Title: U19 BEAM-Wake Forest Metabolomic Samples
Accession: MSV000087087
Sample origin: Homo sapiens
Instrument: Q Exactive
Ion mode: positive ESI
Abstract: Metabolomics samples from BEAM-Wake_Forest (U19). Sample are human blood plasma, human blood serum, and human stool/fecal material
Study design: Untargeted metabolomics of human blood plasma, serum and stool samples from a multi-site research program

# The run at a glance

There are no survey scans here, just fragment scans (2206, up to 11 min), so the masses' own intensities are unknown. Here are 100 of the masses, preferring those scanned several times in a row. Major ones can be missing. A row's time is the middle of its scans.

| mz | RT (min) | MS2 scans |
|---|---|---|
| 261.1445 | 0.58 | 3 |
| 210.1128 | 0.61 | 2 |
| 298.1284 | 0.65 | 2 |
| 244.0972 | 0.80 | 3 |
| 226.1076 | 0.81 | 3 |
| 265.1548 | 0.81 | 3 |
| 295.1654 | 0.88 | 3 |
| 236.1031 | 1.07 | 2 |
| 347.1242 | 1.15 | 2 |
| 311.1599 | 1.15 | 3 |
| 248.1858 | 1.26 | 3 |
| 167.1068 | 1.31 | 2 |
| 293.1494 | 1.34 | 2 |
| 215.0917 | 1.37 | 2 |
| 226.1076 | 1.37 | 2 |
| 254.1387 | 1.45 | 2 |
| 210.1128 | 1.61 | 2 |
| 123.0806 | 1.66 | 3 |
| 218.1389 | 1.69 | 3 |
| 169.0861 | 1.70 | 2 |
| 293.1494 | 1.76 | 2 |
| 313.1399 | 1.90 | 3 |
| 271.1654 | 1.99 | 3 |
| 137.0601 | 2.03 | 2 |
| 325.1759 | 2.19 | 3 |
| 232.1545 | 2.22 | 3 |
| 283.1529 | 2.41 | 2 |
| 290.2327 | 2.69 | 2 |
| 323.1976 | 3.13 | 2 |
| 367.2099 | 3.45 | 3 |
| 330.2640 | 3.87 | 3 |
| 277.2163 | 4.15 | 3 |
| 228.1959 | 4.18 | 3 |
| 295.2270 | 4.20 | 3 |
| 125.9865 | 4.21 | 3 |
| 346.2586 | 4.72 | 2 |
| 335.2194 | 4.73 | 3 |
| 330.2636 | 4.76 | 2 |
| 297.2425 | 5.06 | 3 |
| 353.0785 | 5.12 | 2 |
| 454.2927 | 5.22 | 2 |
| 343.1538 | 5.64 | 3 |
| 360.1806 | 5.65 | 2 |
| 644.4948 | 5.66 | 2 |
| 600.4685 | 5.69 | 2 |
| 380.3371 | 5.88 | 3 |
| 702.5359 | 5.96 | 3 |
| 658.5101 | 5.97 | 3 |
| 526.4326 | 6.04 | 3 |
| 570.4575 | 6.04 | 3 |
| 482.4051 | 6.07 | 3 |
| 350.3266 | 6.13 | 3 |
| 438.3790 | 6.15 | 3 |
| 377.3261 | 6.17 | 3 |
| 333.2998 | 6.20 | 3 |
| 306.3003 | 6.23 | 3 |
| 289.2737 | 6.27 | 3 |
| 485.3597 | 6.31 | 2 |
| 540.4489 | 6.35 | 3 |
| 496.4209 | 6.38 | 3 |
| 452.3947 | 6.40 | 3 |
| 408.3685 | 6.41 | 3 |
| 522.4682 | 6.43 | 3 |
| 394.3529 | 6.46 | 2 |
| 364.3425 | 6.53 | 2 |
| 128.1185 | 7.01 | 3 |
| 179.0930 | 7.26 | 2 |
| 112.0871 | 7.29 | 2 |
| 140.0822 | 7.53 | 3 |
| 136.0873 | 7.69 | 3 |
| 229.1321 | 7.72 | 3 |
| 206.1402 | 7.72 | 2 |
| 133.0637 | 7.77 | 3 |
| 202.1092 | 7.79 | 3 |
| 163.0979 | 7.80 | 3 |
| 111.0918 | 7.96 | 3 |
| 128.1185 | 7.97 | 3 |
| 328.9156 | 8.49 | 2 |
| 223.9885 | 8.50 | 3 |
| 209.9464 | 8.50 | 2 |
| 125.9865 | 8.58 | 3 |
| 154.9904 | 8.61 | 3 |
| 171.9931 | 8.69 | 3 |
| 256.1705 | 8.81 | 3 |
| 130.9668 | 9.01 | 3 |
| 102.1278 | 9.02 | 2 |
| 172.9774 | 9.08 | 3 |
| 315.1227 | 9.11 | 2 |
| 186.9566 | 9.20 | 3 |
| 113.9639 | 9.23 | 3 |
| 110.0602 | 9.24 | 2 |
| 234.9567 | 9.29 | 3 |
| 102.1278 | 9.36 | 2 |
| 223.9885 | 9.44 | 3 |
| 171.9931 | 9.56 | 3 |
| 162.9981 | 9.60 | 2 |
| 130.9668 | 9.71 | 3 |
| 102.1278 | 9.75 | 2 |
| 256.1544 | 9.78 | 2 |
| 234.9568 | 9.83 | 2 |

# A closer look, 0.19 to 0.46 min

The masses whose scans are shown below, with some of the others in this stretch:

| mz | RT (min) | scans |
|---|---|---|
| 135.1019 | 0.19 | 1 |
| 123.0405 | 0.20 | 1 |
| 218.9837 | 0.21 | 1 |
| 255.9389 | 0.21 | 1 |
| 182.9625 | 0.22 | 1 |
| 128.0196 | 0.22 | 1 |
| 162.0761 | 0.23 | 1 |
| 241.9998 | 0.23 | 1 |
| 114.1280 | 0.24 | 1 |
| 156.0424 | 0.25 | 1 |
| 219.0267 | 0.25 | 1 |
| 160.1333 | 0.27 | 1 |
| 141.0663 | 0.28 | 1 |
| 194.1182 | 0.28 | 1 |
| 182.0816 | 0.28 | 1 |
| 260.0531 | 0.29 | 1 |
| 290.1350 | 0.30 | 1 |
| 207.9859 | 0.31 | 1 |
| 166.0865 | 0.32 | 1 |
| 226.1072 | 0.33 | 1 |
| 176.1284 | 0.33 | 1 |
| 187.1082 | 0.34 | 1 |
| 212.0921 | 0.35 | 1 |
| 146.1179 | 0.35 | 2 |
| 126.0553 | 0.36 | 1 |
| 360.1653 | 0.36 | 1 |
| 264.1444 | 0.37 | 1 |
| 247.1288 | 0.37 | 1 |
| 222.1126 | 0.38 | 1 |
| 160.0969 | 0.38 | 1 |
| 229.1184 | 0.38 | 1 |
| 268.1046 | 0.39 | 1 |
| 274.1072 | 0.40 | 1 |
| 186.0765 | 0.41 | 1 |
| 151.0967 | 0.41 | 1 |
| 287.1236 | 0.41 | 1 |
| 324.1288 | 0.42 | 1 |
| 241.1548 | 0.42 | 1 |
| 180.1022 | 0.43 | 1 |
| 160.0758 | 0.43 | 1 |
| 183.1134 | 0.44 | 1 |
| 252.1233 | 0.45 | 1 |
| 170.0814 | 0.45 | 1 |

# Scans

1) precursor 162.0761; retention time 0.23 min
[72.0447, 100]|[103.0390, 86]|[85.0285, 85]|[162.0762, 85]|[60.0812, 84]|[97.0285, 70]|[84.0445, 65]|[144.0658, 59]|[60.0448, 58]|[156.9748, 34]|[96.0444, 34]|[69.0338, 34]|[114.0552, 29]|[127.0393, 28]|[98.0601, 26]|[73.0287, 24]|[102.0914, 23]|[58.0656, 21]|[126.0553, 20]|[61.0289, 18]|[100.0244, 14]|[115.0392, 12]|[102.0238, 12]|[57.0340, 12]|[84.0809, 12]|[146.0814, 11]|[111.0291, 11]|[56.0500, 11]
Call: Composition C6H12NO4+; not identified further.
Peak formulas, by exact mass: 56.0500: C3H6N+ | 57.0340: C3H5O+ | 58.0656: C3H8N+ | 60.0448: C2H6NO+ | 60.0812: C3H10N+ | 61.0289: C2H5O2+ | 69.0338: C4H5O+ (loss of C2H7NO3) | 72.0447: C3H6NO+ (loss of C3H6O3) | 73.0287: C3H5O2+ (loss of C3H7NO2) | 84.0445: C4H6NO+ (loss of C2H6O3) | 84.0809: C5H10N+ (loss of CH2O4) | 85.0285: C4H5O2+ (loss of C2H7NO2) | 96.0444: C5H6NO+ | 97.0285: C5H5O2+ | 98.0601: C5H8NO+ (loss of CH2O2 + H2O) | 103.0390: C4H7O3+ (loss of C2H5NO) | 114.0552: C5H8NO2+ (loss of CH4O2) | 115.0392: C5H7O3+ (loss of CH5NO) | 126.0553: C6H8NO2+ (loss of 2 H2O) | 127.0393: C6H7O3+ (loss of H2O + NH3) | 144.0658: C6H10NO3+ (loss of H2O) | 162.0762: precursor

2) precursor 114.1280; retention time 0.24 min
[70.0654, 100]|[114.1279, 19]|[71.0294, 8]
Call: Composition C7H16N+; not identified further.
Peak formulas, by exact mass: 70.0654: C4H8N+ (loss of C3H8) | 114.1279: precursor

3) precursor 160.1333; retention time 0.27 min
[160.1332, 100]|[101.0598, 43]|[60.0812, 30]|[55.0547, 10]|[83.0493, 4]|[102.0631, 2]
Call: Composition C8H18NO2+; not identified further.
Peak formulas, by exact mass: 55.0547: C4H7+ | 60.0812: C3H10N+ | 83.0493: C5H7O+ | 101.0598: C5H9O2+ (loss of C3H9N) | 160.1332: precursor

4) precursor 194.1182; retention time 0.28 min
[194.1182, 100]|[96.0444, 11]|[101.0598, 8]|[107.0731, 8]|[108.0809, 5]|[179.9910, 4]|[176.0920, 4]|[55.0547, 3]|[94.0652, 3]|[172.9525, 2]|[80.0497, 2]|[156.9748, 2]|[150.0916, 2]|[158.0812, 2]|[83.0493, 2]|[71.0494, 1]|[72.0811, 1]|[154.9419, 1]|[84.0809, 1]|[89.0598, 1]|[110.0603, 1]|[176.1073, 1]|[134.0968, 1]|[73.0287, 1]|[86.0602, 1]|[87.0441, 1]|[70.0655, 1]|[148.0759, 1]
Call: Composition C11H16NO2+; not identified further.
Peak formulas, by exact mass: 55.0547: C4H7+ | 70.0655: C4H8N+ | 71.0494: C4H7O+ | 72.0811: C4H10N+ | 73.0287: C3H5O2+ | 80.0497: C5H6N+ | 83.0493: C5H7O+ | 84.0809: C5H10N+ | 86.0602: C4H8NO+ | 87.0441: C4H7O2+ | 94.0652: C6H8N+ | 96.0444: C5H6NO+ (loss of C6H10O) | 101.0598: C5H9O2+ (loss of C6H7N) | 107.0731: C7H9N+• | 108.0809: C7H10N+ (loss of C4H6O2) | 110.0603: C6H8NO+ (loss of C5H8O) | 134.0968: C9H12N+ (loss of C2H4O2) | 148.0759: C9H10NO+ (loss of C2H6O) | 150.0916: C9H12NO+ (loss of C2H4O) | 176.1073: C11H14NO+ (loss of H2O) | 194.1182: precursor

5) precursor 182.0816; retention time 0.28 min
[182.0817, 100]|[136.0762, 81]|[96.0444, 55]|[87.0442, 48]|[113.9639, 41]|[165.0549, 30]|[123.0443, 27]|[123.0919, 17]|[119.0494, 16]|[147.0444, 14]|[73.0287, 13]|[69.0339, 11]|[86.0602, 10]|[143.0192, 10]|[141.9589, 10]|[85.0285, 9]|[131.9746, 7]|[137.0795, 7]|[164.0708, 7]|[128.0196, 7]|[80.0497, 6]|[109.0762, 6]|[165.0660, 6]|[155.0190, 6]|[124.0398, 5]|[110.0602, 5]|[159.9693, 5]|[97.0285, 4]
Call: Composition C9H12NO3+; not identified further.
Peak formulas, by exact mass: 69.0339: C4H5O+ | 73.0287: C3H5O2+ | 80.0497: C5H6N+ | 85.0285: C4H5O2+ (loss of C5H7NO) | 86.0602: C4H8NO+ (loss of C5H4O2) | 87.0442: C4H7O2+ (loss of C5H5NO) | 96.0444: C5H6NO+ (loss of C4H6O2) | 97.0285: C5H5O2+ (loss of C4H7NO) | 110.0602: C6H8NO+ (loss of C3H4O2) | 119.0494: C8H7O+ (loss of CH5NO2) | 123.0443: C7H7O2+ (loss of C2H5NO) | 124.0398: C6H6NO2+ (loss of C3H6O) | 136.0762: C8H10NO+ (loss of CH2O2) | 147.0444: C9H7O2+ (loss of H2O + NH3) | 164.0708: C9H10NO2+ (loss of H2O) | 165.0549: C9H9O3+ (loss of NH3) | 182.0817: precursor

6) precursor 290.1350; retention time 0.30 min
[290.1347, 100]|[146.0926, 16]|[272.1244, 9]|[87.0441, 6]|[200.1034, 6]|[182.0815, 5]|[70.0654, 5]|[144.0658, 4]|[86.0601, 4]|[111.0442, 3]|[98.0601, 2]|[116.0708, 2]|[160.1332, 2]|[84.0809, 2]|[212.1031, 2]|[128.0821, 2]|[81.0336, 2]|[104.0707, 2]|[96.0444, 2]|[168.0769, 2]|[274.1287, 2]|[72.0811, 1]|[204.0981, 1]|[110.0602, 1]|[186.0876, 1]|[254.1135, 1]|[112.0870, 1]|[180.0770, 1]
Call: Composition C11H20N3O6+; not identified further.
Peak formulas, by exact mass: 70.0654: C4H8N+ | 72.0811: C4H10N+ | 81.0336: C5H5O+ | 84.0809: C5H10N+ | 86.0601: C4H8NO+ | 87.0441: C4H7O2+ | 96.0444: C5H6NO+ | 98.0601: C5H8NO+ | 104.0707: C4H10NO2+ | 110.0602: C6H8NO+ | 111.0442: C6H7O2+ | 112.0870: C5H10N3+ | 116.0708: C5H10NO2+ | 128.0821: C5H10N3O+ | 144.0658: C6H10NO3+ | 146.0926: C5H12N3O2+ | 160.1332: C8H18NO2+ | 168.0769: C7H10N3O2+ | 180.0770: C8H10N3O2+ | 182.0815: C9H12NO3+ | 186.0876: C7H12N3O3+ | 200.1034: C8H14N3O3+ (loss of C3H6O3) | 204.0981: C7H14N3O4+ (loss of C4H6O2) | 212.1031: C9H14N3O3+ (loss of C2H6O3) | 254.1135: C11H16N3O4+ (loss of 2 H2O) | 272.1244: C11H18N3O5+ (loss of H2O) | 290.1347: precursor

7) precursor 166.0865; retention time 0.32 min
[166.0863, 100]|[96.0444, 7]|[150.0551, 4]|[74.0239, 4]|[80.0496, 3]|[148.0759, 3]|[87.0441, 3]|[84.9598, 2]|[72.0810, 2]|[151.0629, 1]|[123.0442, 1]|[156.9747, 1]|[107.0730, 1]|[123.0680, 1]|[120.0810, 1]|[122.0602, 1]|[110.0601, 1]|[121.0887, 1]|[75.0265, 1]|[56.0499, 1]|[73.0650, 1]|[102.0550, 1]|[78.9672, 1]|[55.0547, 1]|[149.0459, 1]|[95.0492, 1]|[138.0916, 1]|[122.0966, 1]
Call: Composition C9H12NO2+; not identified further.
Peak formulas, by exact mass: 55.0547: C4H7+ | 56.0499: C3H6N+ | 73.0650: C4H9O+ (loss of C5H3NO) | 74.0239: C2H4NO2+ (loss of C7H8) | 80.0496: C5H6N+ (loss of C4H6O2) | 87.0441: C4H7O2+ (loss of C5H5N) | 95.0492: C6H7O+ (loss of C3H5NO) | 96.0444: C5H6NO+ (loss of C4H6O) | 102.0550: C4H8NO2+ (loss of C5H4) | 107.0730: C7H9N+• | 110.0601: C6H8NO+ (loss of C3H4O) | 120.0810: C8H10N+ (loss of CH2O2) | 121.0887: C8H11N+• | 122.0602: C7H8NO+ (loss of C2H4O) | 122.0966: C8H12N+ (loss of CO2) | 123.0442: C7H7O2+ (loss of C2H5N) | 123.0680: C7H9NO+• | 138.0916: C8H12NO+ (loss of CO) | 148.0759: C9H10NO+ (loss of H2O) | 150.0551: C8H8NO2+ (loss of CH4) | 151.0629: C8H9NO2+• | 166.0863: precursor

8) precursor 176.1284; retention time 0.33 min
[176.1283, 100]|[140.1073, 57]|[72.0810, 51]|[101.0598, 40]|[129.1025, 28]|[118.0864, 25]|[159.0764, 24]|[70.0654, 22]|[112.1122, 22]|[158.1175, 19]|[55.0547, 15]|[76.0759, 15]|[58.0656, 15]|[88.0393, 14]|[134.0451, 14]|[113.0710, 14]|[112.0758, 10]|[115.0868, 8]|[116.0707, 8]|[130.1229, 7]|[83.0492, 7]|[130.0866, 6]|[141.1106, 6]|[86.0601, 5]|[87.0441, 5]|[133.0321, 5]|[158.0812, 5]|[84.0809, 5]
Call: Ion C8H18NO3+, likely [M+H]+ of C8H17NO3; structure open.
Chance of each structure for C8H17NO3 [M+H]+: 5-(2-hydroxypropylamino)pentanoic acid, CC(O)CNCCCCC(=O)O, p=33% | 5-(1-hydroxypropan-2-ylamino)pentanoic acid, CC(CO)NCCCCC(=O)O, p=6% | not listed, p=61%
Peak formulas, by exact mass: 55.0547: C4H7+ | 58.0656: C3H8N+ | 70.0654: C4H8N+ | 72.0810: C4H10N+ | 76.0759: C3H10NO+ | 83.0492: C5H7O+ | 84.0809: C5H10N+ (loss of C3H8O3) | 86.0601: C4H8NO+ (loss of C4H10O2) | 87.0441: C4H7O2+ (loss of C4H11NO) | 88.0393: C3H6NO2+ (loss of C5H12O) | 101.0598: C5H9O2+ (loss of C3H9NO) | 112.0758: C6H10NO+ | 112.1122: C7H14N+ (loss of CH2O2 + H2O) | 116.0707: C5H10NO2+ (loss of C3H8O) | 118.0864: C5H12NO2+ (loss of C3H6O) | 130.0866: C6H12NO2+ (loss of C2H6O) | 130.1229: C7H16NO+ (loss of CH2O2) | 140.1073: C8H14NO+ (loss of 2 H2O) | 158.1175: C8H16NO2+ (loss of H2O) | 176.1283: precursor

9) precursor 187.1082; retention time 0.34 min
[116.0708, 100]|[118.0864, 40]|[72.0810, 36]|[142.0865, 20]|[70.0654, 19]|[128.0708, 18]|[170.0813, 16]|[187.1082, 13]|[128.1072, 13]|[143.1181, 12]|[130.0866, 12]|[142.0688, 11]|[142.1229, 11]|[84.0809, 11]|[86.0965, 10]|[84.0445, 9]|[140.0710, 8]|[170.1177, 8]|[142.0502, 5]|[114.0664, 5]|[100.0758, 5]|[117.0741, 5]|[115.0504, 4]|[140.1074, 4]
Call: Ion C8H15N2O3+, likely [M+H]+ of C8H14N2O3; structure open. Likely class: Carboxylic acids and derivatives.
Chance of each structure for C8H14N2O3 [M+H]+: Alanyl-proline, CC(N)C(=O)N1CCCC1C(=O)O, p=30% | 1-[2-(methylamino)acetyl]pyrrolidine-2-carboxylic acid, CNCC(=O)N1CCCC1C(=O)O, p=3% | not listed, p=67%
Peak formulas, by exact mass: 70.0654: C4H8N+ | 72.0810: C4H10N+ | 84.0445: C4H6NO+ | 84.0809: C5H10N+ | 86.0965: C5H12N+ | 100.0758: C5H10NO+ (loss of C3H5NO2) | 115.0504: C4H7N2O2+ (loss of C4H8O) | 116.0708: C5H10NO2+ (loss of C3H5NO) | 118.0864: C5H12NO2+ (loss of C3H3NO) | 128.0708: C6H10NO2+ (loss of C2H5NO) | 128.1072: C7H14NO+ (loss of CHNO2) | 130.0866: C6H12NO2+ (loss of C2H3NO) | 140.0710: C7H10NO2+ (loss of CH5NO) | 142.0502: C6H8NO3+ (loss of C2H7N) | 142.0865: C7H12NO2+ (loss of CH3NO) | 143.1181: C7H15N2O+ (loss of CO2) | 170.0813: C8H12NO3+ (loss of NH3) | 187.1082: precursor

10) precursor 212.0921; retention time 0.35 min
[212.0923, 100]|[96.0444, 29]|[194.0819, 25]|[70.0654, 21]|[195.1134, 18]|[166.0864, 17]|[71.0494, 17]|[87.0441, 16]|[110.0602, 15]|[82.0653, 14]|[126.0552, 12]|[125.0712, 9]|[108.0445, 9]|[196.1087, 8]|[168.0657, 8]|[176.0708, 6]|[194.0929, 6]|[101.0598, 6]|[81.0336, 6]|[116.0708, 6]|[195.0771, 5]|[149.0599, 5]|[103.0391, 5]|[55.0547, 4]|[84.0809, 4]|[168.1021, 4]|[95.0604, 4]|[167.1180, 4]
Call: Composition C10H14NO4+; not identified further.
Peak formulas, by exact mass: 55.0547: C4H7+ | 70.0654: C4H8N+ | 71.0494: C4H7O+ | 81.0336: C5H5O+ | 82.0653: C5H8N+ | 84.0809: C5H10N+ | 87.0441: C4H7O2+ | 96.0444: C5H6NO+ | 101.0598: C5H9O2+ | 103.0391: C4H7O3+ | 108.0445: C6H6NO+ | 110.0602: C6H8NO+ | 116.0708: C5H10NO2+ (loss of C5H4O2) | 126.0552: C6H8NO2+ (loss of C4H6O2) | 149.0599: C9H9O2+ (loss of CH5NO2) | 166.0864: C9H12NO2+ (loss of CH2O2) | 168.0657: C8H10NO3+ (loss of C2H4O) | 168.1021: C9H14NO2+ (loss of CO2) | 176.0708: C10H10NO2+ (loss of 2 H2O) | 194.0819: C10H12NO3+ (loss of H2O) | 212.0923: precursor

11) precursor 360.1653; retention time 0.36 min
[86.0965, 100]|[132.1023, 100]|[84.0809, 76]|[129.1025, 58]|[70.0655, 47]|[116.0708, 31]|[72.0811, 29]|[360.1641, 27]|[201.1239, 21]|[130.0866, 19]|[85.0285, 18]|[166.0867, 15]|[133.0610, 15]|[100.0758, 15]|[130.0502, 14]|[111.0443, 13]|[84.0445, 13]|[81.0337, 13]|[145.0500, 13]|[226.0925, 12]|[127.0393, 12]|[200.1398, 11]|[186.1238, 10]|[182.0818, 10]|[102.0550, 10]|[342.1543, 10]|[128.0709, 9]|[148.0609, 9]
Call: Tentative composition C16H26NO8+.
Peak formulas, by exact mass: 70.0655: C4H8N+ | 72.0811: C4H10N+ | 81.0337: C5H5O+ | 84.0445: C4H6NO+ | 84.0809: C5H10N+ | 85.0285: C4H5O2+ | 86.0965: C5H12N+ | 100.0758: C5H10NO+ | 102.0550: C4H8NO2+ | 111.0443: C6H7O2+ | 116.0708: C5H10NO2+ | 127.0393: C6H7O3+ | 128.0709: C6H10NO2+ | 130.0502: C5H8NO3+ | 130.0866: C6H12NO2+ | 132.1023: C6H14NO2+ | 145.0500: C6H9O4+ | 148.0609: C5H10NO4+ | 166.0867: C9H12NO2+ | 182.0818: C9H12NO3+ | 226.0925: C7H16NO7+ | 342.1543: C16H24NO7+ (loss of H2O) | 360.1641: precursor

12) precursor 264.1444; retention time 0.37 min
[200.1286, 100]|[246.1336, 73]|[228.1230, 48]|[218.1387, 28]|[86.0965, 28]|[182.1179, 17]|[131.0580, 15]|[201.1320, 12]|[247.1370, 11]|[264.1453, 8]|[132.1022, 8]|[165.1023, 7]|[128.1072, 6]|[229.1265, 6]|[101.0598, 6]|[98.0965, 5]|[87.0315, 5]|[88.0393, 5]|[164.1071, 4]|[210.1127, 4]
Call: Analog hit: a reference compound | CC(C)(C)C(N)C(=O)OCC(=O)C(O)C(O)C(O)CO | [M+H]+ | delta -30.0106 | -CH2O. Formula C11H21NO6, [M+H]+. Treat the relationship as a lead only.
Peak formulas, by exact mass: 86.0965: C5H12N+ | 98.0965: C6H12N+ | 128.1072: C7H14NO+ | 132.1022: C6H14NO2+ | 164.1071: C10H14NO+ | 182.1179: C10H16NO2+ | 200.1286: C10H18NO3+ (loss of CH2O2 + H2O) | 210.1127: C11H16NO3+ (loss of 3 H2O) | 218.1387: C10H20NO4+ (loss of CH2O2) | 228.1230: C11H18NO4+ (loss of 2 H2O) | 246.1336: C11H20NO5+ (loss of H2O) | 264.1453: precursor

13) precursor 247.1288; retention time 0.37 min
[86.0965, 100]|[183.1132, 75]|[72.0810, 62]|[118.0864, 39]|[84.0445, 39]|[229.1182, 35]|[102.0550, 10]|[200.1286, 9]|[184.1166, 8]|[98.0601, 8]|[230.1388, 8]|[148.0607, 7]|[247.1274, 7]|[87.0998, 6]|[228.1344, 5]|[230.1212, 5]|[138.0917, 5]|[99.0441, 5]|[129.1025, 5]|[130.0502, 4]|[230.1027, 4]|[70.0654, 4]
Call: Ion C10H19N2O5+, likely [M+H]+ of C10H18N2O5; structure open.
Chance of each structure for C10H18N2O5 [M+H]+: H-glu-val-oh, CC(C)C(NC(=O)C(N)CCC(=O)O)C(=O)O, p=49% | gamma-glutamylvaline, CC(C)C(NC(=O)CCC(N)C(=O)O)C(=O)O, p=9% | not listed, p=42%
Peak formulas, by exact mass: 70.0654: C4H8N+ | 72.0810: C4H10N+ | 84.0445: C4H6NO+ | 86.0965: C5H12N+ | 98.0601: C5H8NO+ | 99.0441: C5H7O2+ | 102.0550: C4H8NO2+ | 118.0864: C5H12NO2+ | 129.1025: C6H13N2O+ | 130.0502: C5H8NO3+ | 138.0917: C8H12NO+ | 148.0607: C5H10NO4+ (loss of C5H9NO) | 183.1132: C9H15N2O2+ (loss of CH2O2 + H2O) | 229.1182: C10H17N2O4+ (loss of H2O) | 230.1027: C10H16NO5+ (loss of NH3) | 247.1274: precursor

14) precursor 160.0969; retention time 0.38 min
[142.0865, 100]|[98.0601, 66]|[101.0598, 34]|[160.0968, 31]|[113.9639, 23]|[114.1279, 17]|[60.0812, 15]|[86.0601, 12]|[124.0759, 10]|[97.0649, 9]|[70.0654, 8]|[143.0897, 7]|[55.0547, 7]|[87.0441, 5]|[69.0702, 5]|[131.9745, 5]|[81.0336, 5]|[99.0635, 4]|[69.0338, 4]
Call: Ion C7H14NO3+, likely [M+H]+ of C7H13NO3; structure open.
Chance of each structure for C7H13NO3 [M+H]+: 1-(2,3-dihydroxypropyl)pyrrolidin-2-one, O=C1CCCN1CC(O)CO (in silico), p=12% | not listed, p=88%
Peak formulas, by exact mass: 55.0547: C4H7+ | 60.0812: C3H10N+ | 69.0338: C4H5O+ (loss of C3H9NO2) | 69.0702: C5H9+ (loss of C2H5NO3) | 70.0654: C4H8N+ (loss of C3H6O3) | 81.0336: C5H5O+ | 86.0601: C4H8NO+ (loss of C3H6O2) | 87.0441: C4H7O2+ (loss of C3H7NO) | 97.0649: C6H9O+ (loss of CH5NO2) | 98.0601: C5H8NO+ (loss of C2H6O2) | 101.0598: C5H9O2+ (loss of C2H5NO) | 124.0759: C7H10NO+ (loss of 2 H2O) | 142.0865: C7H12NO2+ (loss of H2O) | 160.0968: precursor

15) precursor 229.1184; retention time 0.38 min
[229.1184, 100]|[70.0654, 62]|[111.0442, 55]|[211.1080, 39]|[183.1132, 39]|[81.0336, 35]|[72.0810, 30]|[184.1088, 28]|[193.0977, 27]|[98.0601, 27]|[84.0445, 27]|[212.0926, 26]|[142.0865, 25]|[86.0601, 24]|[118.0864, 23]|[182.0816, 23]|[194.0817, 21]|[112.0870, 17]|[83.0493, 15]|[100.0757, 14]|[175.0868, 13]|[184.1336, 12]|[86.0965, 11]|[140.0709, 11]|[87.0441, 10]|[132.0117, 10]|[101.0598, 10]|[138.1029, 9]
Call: Elutes with scan 13, and the two masses fit one molecule, C10H18N2O5, as [M+H]+ there and [M+H-H2O]+ here. So this ion is probably C10H17N2O4+.
Peak formulas, by exact mass: 70.0654: C4H8N+ | 72.0810: C4H10N+ | 81.0336: C5H5O+ | 83.0493: C5H7O+ | 84.0445: C4H6NO+ | 86.0601: C4H8NO+ | 86.0965: C5H12N+ | 87.0441: C4H7O2+ | 98.0601: C5H8NO+ | 100.0757: C5H10NO+ | 101.0598: C5H9O2+ | 111.0442: C6H7O2+ | 118.0864: C5H12NO2+ | 140.0709: C7H10NO2+ (loss of C3H7NO2) | 142.0865: C7H12NO2+ (loss of C3H5NO2) | 175.0868: C10H11N2O+ (loss of 3 H2O) | 182.0816: C9H12NO3+ (loss of CH5NO) | 183.1132: C9H15N2O2+ (loss of CH2O2) | 193.0977: C10H13N2O2+ (loss of 2 H2O) | 194.0817: C10H12NO3+ (loss of H2O + NH3) | 211.1080: C10H15N2O3+ (loss of H2O) | 212.0926: C10H14NO4+ (loss of NH3) | 229.1184: precursor

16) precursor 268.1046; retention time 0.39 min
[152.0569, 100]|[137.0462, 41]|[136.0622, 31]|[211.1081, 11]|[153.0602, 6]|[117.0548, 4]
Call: Ion C10H14N5O4+, likely [M+H]+ of C10H13N5O4; structure open. Likely class: Purine nucleosides.
Chance of each structure for C10H13N5O4 [M+H]+: 2'-Deoxyguanosine, N=c1nc(O)c2ncn(C3CC(O)C(CO)O3)c2[nH]1, p=14% | not listed, p=86%
Peak formulas, by exact mass: 117.0548: C5H9O3+ | 136.0622: C5H6N5+ | 137.0462: C5H5N4O+ | 152.0569: C5H6N5O+

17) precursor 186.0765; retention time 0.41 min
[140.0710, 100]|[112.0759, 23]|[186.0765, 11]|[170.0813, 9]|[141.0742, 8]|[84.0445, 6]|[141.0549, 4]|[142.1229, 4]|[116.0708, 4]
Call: Composition C8H12NO4+; not identified further.
Chance of each structure for C8H11NO4 [M+H]+: 1-(2-oxopropanoyl)pyrrolidine-2-carboxylic acid, CC(=O)C(=O)N1CCCC1C(=O)O, p=23% | not listed, p=77%
Peak formulas, by exact mass: 84.0445: C4H6NO+ | 112.0759: C6H10NO+ (loss of C2H2O3) | 116.0708: C5H10NO2+ (loss of C3H2O2) | 140.0710: C7H10NO2+ (loss of CH2O2) | 141.0549: C7H9O3+ (loss of CH3NO) | 186.0765: precursor

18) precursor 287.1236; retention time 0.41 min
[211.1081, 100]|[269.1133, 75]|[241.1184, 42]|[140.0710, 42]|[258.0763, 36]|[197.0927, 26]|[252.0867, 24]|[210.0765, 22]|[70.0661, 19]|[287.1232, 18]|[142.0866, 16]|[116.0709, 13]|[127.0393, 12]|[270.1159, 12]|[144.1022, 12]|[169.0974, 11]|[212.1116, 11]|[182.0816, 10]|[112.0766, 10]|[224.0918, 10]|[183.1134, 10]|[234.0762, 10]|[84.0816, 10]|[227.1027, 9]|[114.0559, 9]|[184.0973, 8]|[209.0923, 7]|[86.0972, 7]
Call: Ion C12H19N2O6+, likely [M+H]+ of C12H18N2O6; structure open.
Peak formulas, by exact mass: 70.0661: C4H8N+ | 84.0816: C5H10N+ | 86.0972: C5H12N+ | 112.0766: C6H10NO+ | 114.0559: C5H8NO2+ | 116.0709: C5H10NO2+ | 127.0393: C6H7O3+ | 140.0710: C7H10NO2+ | 142.0866: C7H12NO2+ | 144.1022: C7H14NO2+ | 169.0974: C8H13N2O2+ | 182.0816: C9H12NO3+ | 183.1134: C9H15N2O2+ | 184.0973: C9H14NO3+ | 197.0927: C9H13N2O3+ (loss of C3H6O3) | 209.0923: C10H13N2O3+ (loss of C2H6O3) | 210.0765: C10H12NO4+ (loss of C2H7NO2) | 211.1081: C10H15N2O3+ (loss of C2H4O3) | 224.0918: C11H14NO4+ (loss of CH5NO2) | 227.1027: C10H15N2O4+ (loss of C2H4O2) | 234.0762: C12H12NO4+ (loss of 2 H2O + NH3) | 241.1184: C11H17N2O4+ (loss of CH2O2) | 252.0867: C12H14NO5+ (loss of H2O + NH3) | 269.1133: C12H17N2O5+ (loss of H2O) | 287.1232: precursor

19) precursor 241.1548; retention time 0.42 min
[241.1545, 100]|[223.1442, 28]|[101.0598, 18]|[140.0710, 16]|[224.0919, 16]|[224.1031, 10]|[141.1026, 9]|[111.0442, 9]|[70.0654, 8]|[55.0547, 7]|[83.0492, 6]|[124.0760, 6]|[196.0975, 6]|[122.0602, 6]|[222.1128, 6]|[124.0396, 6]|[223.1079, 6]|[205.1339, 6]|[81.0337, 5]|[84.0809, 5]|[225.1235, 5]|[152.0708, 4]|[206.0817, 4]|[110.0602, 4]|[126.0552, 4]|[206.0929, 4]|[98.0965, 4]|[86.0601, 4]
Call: Composition C12H21N2O3+; not identified further.
Peak formulas, by exact mass: 55.0547: C4H7+ | 70.0654: C4H8N+ | 81.0337: C5H5O+ | 83.0492: C5H7O+ | 84.0809: C5H10N+ | 86.0601: C4H8NO+ | 98.0965: C6H12N+ | 101.0598: C5H9O2+ | 110.0602: C6H8NO+ | 111.0442: C6H7O2+ | 122.0602: C7H8NO+ | 124.0396: C6H6NO2+ | 124.0760: C7H10NO+ | 126.0552: C6H8NO2+ | 140.0710: C7H10NO2+ | 141.1026: C7H13N2O+ | 152.0708: C8H10NO2+ (loss of C4H11NO) | 196.0975: C10H14NO3+ (loss of C2H7N) | 205.1339: C12H17N2O+ (loss of 2 H2O) | 223.1442: C12H19N2O2+ (loss of H2O) | 225.1235: C11H17N2O3+ (loss of CH4) | 241.1545: precursor

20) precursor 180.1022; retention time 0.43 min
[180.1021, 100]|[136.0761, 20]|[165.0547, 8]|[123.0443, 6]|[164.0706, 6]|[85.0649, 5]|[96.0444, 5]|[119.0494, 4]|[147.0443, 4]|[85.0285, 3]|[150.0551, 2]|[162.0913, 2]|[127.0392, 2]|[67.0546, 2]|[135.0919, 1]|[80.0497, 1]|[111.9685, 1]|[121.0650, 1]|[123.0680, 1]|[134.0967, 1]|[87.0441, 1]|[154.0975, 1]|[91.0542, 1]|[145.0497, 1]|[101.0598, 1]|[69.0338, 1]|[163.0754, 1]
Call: Composition C10H14NO2+; not identified further.
Peak formulas, by exact mass: 67.0546: C5H7+ | 69.0338: C4H5O+ | 80.0497: C5H6N+ | 85.0285: C4H5O2+ (loss of C6H9N) | 85.0649: C5H9O+ (loss of C5H5NO) | 87.0441: C4H7O2+ (loss of C6H7N) | 91.0542: C7H7+ (loss of C3H7NO2) | 96.0444: C5H6NO+ (loss of C5H8O) | 101.0598: C5H9O2+ (loss of C5H5N) | 119.0494: C8H7O+ (loss of C2H7NO) | 121.0650: C8H9O+ (loss of C2H5NO) | 123.0443: C7H7O2+ (loss of C3H7N) | 134.0967: C9H12N+ (loss of CH2O2) | 136.0761: C8H10NO+ (loss of C2H4O) | 150.0551: C8H8NO2+ (loss of C2H6) | 162.0913: C10H12NO+ (loss of H2O) | 163.0754: C10H11O2+ (loss of NH3) | 164.0706: C9H10NO2+ (loss of CH4) | 180.1021: precursor

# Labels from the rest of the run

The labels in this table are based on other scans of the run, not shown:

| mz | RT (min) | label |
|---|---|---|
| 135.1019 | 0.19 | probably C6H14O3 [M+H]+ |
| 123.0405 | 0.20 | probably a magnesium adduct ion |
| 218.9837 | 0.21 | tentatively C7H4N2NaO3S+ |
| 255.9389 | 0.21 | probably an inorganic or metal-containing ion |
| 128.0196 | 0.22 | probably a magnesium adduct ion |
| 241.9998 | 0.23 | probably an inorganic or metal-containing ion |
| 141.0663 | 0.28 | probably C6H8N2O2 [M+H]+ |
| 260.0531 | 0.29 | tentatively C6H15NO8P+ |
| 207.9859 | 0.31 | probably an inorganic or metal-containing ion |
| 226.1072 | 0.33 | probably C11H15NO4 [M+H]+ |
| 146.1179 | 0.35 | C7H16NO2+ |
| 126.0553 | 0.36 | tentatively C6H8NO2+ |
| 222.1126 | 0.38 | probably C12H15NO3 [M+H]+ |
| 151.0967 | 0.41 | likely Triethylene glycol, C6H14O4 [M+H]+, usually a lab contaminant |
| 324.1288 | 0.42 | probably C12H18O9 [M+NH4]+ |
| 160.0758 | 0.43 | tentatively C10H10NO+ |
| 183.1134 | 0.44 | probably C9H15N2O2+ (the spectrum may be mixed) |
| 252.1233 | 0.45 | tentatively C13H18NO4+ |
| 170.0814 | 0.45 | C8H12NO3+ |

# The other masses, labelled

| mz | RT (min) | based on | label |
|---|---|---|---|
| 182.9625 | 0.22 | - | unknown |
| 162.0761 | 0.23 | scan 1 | C6H12NO4+ |
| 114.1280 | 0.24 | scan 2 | C7H16N+ |
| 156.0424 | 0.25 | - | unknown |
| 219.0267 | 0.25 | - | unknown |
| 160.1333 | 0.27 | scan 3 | C8H18NO2+ |
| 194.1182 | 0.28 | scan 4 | C11H16NO2+ |
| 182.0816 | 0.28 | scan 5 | C9H12NO3+ |
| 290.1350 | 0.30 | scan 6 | C11H20N3O6+ |
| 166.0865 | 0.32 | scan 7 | C9H12NO2+ |
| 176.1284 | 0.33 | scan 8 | probably C8H17NO3 [M+H]+ |
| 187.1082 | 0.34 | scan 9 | probably C8H14N2O3 [M+H]+ |
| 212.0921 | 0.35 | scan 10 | C10H14NO4+ |
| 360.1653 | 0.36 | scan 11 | tentatively C16H26NO8+ |
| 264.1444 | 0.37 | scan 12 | probably C11H21NO6 [M+H]+ |
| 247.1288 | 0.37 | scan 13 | probably C10H18N2O5 [M+H]+ |
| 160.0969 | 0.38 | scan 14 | probably C7H13NO3 [M+H]+ |
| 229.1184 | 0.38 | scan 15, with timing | probably [M+H-H2O]+ of the molecule that gives 247.1288 (C10H18N2O5) |
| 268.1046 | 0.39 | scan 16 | probably C10H13N5O4 [M+H]+ |
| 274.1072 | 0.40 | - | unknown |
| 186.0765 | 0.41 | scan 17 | C8H12NO4+ |
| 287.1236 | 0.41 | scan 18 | probably C12H18N2O6 [M+H]+ |
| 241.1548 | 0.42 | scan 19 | C12H21N2O3+ |
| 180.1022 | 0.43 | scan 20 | C10H14NO2+ |

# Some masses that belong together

- At 0.37 min, 2 masses probably come from one molecule, C10H18N2O5: 247.1288 [M+H]+ and 229.1184 [M+H-H2O]+.